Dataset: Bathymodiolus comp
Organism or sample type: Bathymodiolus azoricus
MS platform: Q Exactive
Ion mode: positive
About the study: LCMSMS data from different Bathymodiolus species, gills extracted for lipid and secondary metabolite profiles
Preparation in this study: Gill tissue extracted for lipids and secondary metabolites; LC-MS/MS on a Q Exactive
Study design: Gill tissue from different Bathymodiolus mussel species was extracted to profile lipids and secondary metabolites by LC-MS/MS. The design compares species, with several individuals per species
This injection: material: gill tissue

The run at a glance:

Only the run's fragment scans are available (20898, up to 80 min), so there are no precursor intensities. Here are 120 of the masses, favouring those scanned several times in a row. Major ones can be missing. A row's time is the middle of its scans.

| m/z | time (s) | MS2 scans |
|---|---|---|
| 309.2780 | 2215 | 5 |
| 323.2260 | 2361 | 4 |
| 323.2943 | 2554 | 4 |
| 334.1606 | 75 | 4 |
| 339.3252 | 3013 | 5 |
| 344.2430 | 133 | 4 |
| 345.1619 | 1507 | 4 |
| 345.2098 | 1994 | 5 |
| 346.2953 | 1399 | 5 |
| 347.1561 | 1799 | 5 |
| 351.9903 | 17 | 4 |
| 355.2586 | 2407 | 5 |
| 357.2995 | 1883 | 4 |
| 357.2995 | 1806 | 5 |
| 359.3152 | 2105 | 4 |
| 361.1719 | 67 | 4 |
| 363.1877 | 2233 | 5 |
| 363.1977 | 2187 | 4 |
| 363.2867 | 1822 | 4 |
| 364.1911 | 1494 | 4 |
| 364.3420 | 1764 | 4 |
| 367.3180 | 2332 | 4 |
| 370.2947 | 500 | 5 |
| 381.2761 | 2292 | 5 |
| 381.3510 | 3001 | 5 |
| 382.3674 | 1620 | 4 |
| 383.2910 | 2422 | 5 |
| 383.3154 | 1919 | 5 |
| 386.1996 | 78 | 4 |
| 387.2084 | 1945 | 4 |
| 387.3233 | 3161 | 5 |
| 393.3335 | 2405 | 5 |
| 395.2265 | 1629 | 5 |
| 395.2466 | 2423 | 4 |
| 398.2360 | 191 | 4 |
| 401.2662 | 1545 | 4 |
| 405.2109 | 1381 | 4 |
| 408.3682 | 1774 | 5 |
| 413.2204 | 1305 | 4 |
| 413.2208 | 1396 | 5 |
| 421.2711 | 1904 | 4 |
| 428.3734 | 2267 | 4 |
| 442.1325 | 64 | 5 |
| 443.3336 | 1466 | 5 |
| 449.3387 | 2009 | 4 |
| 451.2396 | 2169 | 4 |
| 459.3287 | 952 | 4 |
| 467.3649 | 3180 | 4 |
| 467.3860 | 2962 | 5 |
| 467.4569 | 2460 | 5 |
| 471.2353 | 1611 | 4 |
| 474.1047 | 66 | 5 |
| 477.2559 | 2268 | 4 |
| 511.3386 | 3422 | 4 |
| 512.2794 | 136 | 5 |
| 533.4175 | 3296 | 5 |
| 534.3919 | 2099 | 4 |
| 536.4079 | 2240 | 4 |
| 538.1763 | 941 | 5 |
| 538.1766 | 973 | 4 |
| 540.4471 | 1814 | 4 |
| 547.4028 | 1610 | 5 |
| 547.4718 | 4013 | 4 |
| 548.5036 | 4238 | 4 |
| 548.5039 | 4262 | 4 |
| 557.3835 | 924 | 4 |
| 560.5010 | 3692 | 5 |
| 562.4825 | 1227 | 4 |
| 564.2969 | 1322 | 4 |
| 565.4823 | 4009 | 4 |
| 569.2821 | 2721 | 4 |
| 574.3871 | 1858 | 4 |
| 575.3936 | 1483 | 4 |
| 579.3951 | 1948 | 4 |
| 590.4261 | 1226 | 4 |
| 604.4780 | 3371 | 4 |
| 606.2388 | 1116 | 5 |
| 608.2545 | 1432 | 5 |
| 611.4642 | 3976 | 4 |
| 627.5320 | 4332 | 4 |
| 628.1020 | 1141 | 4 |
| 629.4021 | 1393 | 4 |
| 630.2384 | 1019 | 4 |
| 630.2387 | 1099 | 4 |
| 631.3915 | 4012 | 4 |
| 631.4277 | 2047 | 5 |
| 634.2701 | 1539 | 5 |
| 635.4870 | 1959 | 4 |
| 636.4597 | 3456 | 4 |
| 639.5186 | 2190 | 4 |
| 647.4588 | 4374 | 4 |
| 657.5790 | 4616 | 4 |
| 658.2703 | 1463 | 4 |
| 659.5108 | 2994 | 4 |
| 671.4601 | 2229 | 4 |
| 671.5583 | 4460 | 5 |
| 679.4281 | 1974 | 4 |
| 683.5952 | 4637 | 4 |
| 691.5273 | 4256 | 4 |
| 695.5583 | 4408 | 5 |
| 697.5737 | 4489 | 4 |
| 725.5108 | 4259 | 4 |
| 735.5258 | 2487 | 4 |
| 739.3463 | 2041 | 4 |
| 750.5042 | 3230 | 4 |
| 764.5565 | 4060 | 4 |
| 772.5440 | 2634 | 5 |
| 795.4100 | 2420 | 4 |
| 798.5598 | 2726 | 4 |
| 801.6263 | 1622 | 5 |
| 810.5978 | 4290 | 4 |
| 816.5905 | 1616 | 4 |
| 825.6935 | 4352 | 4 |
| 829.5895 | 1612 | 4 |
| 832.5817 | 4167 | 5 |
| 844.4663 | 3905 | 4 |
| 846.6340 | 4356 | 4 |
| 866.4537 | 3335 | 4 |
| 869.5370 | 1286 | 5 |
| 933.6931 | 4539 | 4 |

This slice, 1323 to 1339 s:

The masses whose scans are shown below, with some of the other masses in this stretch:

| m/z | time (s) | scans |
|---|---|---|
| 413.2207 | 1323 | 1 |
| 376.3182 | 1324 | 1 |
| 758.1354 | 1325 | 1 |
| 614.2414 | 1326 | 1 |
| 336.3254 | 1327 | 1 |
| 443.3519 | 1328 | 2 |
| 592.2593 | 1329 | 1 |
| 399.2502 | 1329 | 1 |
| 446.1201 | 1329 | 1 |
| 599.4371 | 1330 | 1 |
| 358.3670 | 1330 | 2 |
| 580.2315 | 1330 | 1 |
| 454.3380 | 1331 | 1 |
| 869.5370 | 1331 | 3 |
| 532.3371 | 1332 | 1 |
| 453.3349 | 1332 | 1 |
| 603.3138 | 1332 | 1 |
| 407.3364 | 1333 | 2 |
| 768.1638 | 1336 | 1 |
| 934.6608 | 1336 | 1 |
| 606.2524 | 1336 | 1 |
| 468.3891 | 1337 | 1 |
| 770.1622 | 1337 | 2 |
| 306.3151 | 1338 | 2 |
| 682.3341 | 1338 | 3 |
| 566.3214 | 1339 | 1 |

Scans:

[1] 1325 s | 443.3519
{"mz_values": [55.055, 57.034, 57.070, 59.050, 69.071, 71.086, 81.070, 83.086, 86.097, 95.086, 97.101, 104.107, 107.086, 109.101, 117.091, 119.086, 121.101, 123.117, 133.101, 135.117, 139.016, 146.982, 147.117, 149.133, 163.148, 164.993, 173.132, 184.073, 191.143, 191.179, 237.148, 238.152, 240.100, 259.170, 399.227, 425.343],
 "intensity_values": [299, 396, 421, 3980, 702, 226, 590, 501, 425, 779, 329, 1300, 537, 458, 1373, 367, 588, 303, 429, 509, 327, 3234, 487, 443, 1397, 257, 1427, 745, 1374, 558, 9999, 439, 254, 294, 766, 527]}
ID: C29H47O3+; most likely C29H46O3 as [M+H]+. No structure assigned.
Peaks:
m/z 425.343 C29H45O2+ (H2O lost)
m/z 237.148 C14H21O3+
m/z 191.179 C14H23+
m/z 191.143 C13H19O+
m/z 173.132 C13H17+
m/z 163.148 C12H19+
m/z 149.133 C11H17+
m/z 147.117 C11H15+
m/z 135.117 C10H15+
m/z 133.101 C10H13+
m/z 121.101 C9H13+
m/z 117.091 C6H13O2+
m/z 109.101 C8H13+
m/z 107.086 C8H11+
m/z 95.086 C7H11+
m/z 83.086 C6H11+
m/z 81.070 C6H9+
m/z 69.071 C5H9+
m/z 59.050 C3H7O+
m/z 57.070 C4H9+

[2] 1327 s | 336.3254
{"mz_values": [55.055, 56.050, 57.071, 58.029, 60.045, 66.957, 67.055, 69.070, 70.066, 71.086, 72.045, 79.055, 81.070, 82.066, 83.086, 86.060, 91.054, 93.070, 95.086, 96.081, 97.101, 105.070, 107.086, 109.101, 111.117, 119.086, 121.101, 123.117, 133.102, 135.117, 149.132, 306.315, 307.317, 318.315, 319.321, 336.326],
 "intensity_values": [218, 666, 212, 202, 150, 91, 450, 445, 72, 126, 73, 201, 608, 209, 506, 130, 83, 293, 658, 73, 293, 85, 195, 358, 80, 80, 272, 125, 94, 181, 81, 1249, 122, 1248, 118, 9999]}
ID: Composition C22H42NO+; not identified further.
Peaks:
m/z 336.326 precursor
m/z 318.315 C22H40N+ (H2O lost)
m/z 306.315 C21H40N+ (CH2O lost)
m/z 149.132 C11H17+
m/z 135.117 C10H15+
m/z 133.102 C10H13+
m/z 123.117 C9H15+
m/z 121.101 C9H13+
m/z 119.086 C9H11+
m/z 111.117 C8H15+
m/z 109.101 C8H13+
m/z 107.086 C8H11+
m/z 105.070 C8H9+
m/z 97.101 C7H13+
m/z 96.081 C6H10N+
m/z 95.086 C7H11+
m/z 93.070 C7H9+
m/z 91.054 C7H7+
m/z 86.060 C4H8NO+
m/z 83.086 C6H11+
m/z 82.066 C5H8N+
m/z 81.070 C6H9+
m/z 79.055 C6H7+
m/z 72.045 C3H6NO+
m/z 71.086 C5H11+
m/z 70.066 C4H8N+
m/z 69.070 C5H9+
m/z 67.055 C5H7+
m/z 60.045 C2H6NO+
m/z 58.029 C2H4NO+
m/z 57.071 C4H9+
m/z 56.050 C3H6N+
m/z 55.055 C4H7+

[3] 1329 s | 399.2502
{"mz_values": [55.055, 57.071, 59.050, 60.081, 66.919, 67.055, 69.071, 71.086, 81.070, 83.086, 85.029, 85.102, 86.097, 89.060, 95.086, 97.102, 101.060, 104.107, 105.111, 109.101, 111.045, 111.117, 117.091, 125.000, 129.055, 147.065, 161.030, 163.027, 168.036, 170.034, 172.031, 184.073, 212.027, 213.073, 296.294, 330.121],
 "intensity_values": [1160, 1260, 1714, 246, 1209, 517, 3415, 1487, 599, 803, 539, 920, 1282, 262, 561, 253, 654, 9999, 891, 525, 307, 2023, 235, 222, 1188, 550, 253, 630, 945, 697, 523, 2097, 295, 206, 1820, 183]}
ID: By mass alone: 129.055 C6H9O3+, 111.117 C8H15+, 109.101 C8H13+, 104.107 C5H14NO+, 101.060 C5H9O2+, 95.086 C7H11+, 86.097 C5H12N+, 85.102 C6H13+, 85.029 C4H5O2+, 83.086 C6H11+, 81.070 C6H9+, 71.086 C5H11+, 69.071 C5H9+, 67.055 C5H7+, 59.050 C3H7O+, 57.071 C4H9+, 55.055 C4H7+.

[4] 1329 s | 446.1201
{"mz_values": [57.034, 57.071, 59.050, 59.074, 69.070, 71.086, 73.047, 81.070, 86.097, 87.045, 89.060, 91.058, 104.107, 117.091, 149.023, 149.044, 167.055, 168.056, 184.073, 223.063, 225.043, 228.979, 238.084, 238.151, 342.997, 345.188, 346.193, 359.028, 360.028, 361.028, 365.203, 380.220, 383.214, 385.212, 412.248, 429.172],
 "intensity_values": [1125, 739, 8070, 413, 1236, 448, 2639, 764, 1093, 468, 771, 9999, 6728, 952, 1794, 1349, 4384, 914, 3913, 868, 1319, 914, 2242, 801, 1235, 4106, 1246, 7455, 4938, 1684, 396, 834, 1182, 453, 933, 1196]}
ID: Candidate ion formulas, none certain: C21H24N3O4S2+, score 0.32. By mass alone: 117.091 C6H13O2+, 104.107 C5H14NO+, 89.060 C4H9O2+, 86.097 C5H12N+, 81.070 C6H9+, 69.070 C5H9+, 59.050 C3H7O+, 57.071 C4H9+, 57.034 C3H5O+.

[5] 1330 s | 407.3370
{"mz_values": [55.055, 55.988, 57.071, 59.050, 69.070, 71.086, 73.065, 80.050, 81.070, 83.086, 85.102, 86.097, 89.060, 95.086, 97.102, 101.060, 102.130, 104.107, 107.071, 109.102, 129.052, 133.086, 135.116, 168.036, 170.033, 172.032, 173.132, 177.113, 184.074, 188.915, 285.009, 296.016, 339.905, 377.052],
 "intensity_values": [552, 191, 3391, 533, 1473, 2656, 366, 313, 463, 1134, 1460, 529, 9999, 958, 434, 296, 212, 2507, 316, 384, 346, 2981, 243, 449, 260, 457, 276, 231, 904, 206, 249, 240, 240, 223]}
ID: C22H47O6+; most likely C22H46O6 as [M+H]+. No structure assigned. Likely class: Organooxygen compounds.
Peaks:
m/z 97.102 C7H13+
m/z 95.086 C7H11+
m/z 85.102 C6H13+
m/z 83.086 C6H11+
m/z 81.070 C6H9+
m/z 71.086 C5H11+
m/z 69.070 C5H9+
m/z 59.050 C3H7O+
m/z 57.071 C4H9+
m/z 55.055 C4H7+

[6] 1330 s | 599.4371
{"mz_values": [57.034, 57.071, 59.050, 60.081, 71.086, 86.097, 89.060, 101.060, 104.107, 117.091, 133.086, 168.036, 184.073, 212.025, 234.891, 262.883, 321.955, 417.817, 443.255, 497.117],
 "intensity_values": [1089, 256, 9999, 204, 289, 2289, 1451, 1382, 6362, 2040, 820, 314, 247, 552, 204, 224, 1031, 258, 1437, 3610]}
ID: By mass alone: 133.086 C6H13O3+, 117.091 C6H13O2+, 104.107 C5H14NO+, 101.060 C5H9O2+, 89.060 C4H9O2+, 86.097 C5H12N+, 59.050 C3H7O+, 57.034 C3H5O+.

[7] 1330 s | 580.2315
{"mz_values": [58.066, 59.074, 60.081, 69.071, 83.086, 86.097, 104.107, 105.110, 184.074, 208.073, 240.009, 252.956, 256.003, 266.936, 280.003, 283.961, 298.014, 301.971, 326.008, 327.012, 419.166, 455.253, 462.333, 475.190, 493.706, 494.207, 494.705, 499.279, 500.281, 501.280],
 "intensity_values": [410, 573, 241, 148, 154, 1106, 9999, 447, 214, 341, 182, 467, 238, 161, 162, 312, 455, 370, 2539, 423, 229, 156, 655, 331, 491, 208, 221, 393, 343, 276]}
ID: By mass alone: 104.107 C5H14NO+, 86.097 C5H12N+.

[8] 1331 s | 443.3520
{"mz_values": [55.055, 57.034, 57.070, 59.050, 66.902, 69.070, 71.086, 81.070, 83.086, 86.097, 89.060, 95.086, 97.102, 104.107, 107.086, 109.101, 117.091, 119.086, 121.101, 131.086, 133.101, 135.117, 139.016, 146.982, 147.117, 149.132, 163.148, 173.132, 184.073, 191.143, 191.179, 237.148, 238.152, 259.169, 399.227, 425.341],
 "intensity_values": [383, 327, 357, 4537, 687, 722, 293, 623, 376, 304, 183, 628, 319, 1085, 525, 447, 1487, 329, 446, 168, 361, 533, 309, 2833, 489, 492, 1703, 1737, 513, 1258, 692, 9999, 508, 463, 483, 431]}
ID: Composition C29H47O3+; not identified further.
Peaks:
m/z 425.341 C29H45O2+ (H2O lost)
m/z 259.169 C17H23O2+
m/z 237.148 C14H21O3+
m/z 191.179 C14H23+
m/z 191.143 C13H19O+
m/z 173.132 C13H17+
m/z 163.148 C12H19+
m/z 149.132 C11H17+
m/z 147.117 C11H15+
m/z 135.117 C10H15+
m/z 121.101 C9H13+
m/z 117.091 C6H13O2+
m/z 109.101 C8H13+
m/z 107.086 C8H11+
m/z 95.086 C7H11+
m/z 81.070 C6H9+
m/z 69.070 C5H9+
m/z 59.050 C3H7O+

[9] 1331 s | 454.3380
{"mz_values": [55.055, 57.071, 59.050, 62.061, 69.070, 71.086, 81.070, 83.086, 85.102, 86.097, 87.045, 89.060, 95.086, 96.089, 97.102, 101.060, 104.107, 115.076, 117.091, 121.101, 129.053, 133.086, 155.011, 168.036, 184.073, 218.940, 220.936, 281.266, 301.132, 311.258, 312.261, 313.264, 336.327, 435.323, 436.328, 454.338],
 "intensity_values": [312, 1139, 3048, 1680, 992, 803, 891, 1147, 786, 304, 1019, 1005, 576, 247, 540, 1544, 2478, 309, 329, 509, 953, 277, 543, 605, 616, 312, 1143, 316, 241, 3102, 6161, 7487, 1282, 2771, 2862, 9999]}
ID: Neutral losses: H2O to 436.328. By mass alone: 121.101 C9H13+, 104.107 C5H14NO+, 101.060 C5H9O2+, 97.102 C7H13+, 95.086 C7H11+, 89.060 C4H9O2+, 87.045 C4H7O2+, 85.102 C6H13+, 83.086 C6H11+, 81.070 C6H9+, 71.086 C5H11+, 69.070 C5H9+, 62.061 C2H8NO+, 59.050 C3H7O+, 57.071 C4H9+.

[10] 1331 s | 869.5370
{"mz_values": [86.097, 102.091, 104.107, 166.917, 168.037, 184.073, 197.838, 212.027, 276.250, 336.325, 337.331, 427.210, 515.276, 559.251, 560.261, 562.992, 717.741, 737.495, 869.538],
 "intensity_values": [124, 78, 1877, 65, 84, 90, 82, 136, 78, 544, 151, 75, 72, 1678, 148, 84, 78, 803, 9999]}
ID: Neutral losses: C5H8O4 to 737.495. By mass alone: 104.107 C5H14NO+, 86.097 C5H12N+.

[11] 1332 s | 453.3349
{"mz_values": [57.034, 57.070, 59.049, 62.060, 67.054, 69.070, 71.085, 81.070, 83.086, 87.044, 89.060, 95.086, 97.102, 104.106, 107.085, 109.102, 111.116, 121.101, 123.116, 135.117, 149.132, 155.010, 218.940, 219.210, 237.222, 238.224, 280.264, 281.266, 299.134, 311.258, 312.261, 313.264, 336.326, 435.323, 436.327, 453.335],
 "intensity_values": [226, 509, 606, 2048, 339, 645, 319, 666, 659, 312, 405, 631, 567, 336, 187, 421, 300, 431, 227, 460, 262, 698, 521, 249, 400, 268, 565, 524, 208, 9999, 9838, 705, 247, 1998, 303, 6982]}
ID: By mass alone: 97.102 C7H13+, 95.086 C7H11+, 83.086 C6H11+, 81.070 C6H9+, 69.070 C5H9+, 62.060 C2H8NO+, 59.049 C3H7O+, 57.070 C4H9+.

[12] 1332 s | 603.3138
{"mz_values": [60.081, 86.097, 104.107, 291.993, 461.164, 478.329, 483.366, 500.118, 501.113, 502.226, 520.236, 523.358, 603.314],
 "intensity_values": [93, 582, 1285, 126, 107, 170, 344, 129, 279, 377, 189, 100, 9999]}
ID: By mass alone: 104.107 C5H14NO+, 86.097 C5H12N+, 60.081 C3H10N+.

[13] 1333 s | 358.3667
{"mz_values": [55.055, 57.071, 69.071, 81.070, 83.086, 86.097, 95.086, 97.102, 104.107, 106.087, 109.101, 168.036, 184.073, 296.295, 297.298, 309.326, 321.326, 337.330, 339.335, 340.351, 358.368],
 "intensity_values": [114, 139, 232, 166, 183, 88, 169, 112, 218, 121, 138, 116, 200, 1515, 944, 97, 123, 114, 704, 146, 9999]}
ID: Best ion formula, uncertain: C22H48NO2+. A better scan would help confirm this.
Peaks:
m/z 358.368 precursor
m/z 296.295 C19H38NO+
m/z 109.101 C8H13+
m/z 97.102 C7H13+
m/z 95.086 C7H11+
m/z 83.086 C6H11+
m/z 81.070 C6H9+
m/z 69.071 C5H9+
m/z 57.071 C4H9+
m/z 55.055 C4H7+

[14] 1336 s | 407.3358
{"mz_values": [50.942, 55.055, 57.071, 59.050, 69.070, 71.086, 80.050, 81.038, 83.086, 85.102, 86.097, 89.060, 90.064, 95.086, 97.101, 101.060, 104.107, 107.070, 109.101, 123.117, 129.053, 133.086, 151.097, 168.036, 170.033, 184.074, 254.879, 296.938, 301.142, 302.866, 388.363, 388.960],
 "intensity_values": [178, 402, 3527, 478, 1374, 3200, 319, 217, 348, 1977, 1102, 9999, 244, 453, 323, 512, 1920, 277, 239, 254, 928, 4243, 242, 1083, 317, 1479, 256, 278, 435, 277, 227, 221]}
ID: By mass alone: 104.107 C5H14NO+, 101.060 C5H9O2+, 89.060 C4H9O2+, 86.097 C5H12N+, 85.102 C6H13+, 71.086 C5H11+, 69.070 C5H9+, 57.071 C4H9+.

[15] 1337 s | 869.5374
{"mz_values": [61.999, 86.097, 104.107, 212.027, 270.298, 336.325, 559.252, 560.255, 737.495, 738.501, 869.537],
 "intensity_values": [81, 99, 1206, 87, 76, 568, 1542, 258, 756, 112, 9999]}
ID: Neutral losses: C5H8O4 to 737.495. By mass alone: 104.107 C5H14NO+, 86.097 C5H12N+.

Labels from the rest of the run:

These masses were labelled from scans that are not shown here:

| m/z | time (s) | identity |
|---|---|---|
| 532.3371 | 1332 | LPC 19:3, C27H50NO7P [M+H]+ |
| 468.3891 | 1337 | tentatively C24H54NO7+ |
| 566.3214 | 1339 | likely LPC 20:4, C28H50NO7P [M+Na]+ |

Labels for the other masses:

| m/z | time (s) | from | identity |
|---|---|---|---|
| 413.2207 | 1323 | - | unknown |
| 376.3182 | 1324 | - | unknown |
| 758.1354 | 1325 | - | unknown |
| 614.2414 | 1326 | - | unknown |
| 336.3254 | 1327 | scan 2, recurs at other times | C22H42NO+ (perhaps background, or a peak's tail) |
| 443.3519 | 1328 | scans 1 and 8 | probably C29H46O3 [M+H]+ |
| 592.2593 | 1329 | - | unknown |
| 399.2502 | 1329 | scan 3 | unknown |
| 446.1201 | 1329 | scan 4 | unknown |
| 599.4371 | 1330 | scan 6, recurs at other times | unknown (perhaps background, or a peak's tail) |
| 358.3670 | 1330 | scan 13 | tentatively C22H48NO2+ |
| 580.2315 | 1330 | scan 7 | unknown |
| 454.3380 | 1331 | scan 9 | unknown |
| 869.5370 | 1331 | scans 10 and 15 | unknown |
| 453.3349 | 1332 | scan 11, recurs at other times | unknown (perhaps background, or a peak's tail) |
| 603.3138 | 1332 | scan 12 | unknown |
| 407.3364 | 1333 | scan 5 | probably C22H46O6 [M+H]+ |
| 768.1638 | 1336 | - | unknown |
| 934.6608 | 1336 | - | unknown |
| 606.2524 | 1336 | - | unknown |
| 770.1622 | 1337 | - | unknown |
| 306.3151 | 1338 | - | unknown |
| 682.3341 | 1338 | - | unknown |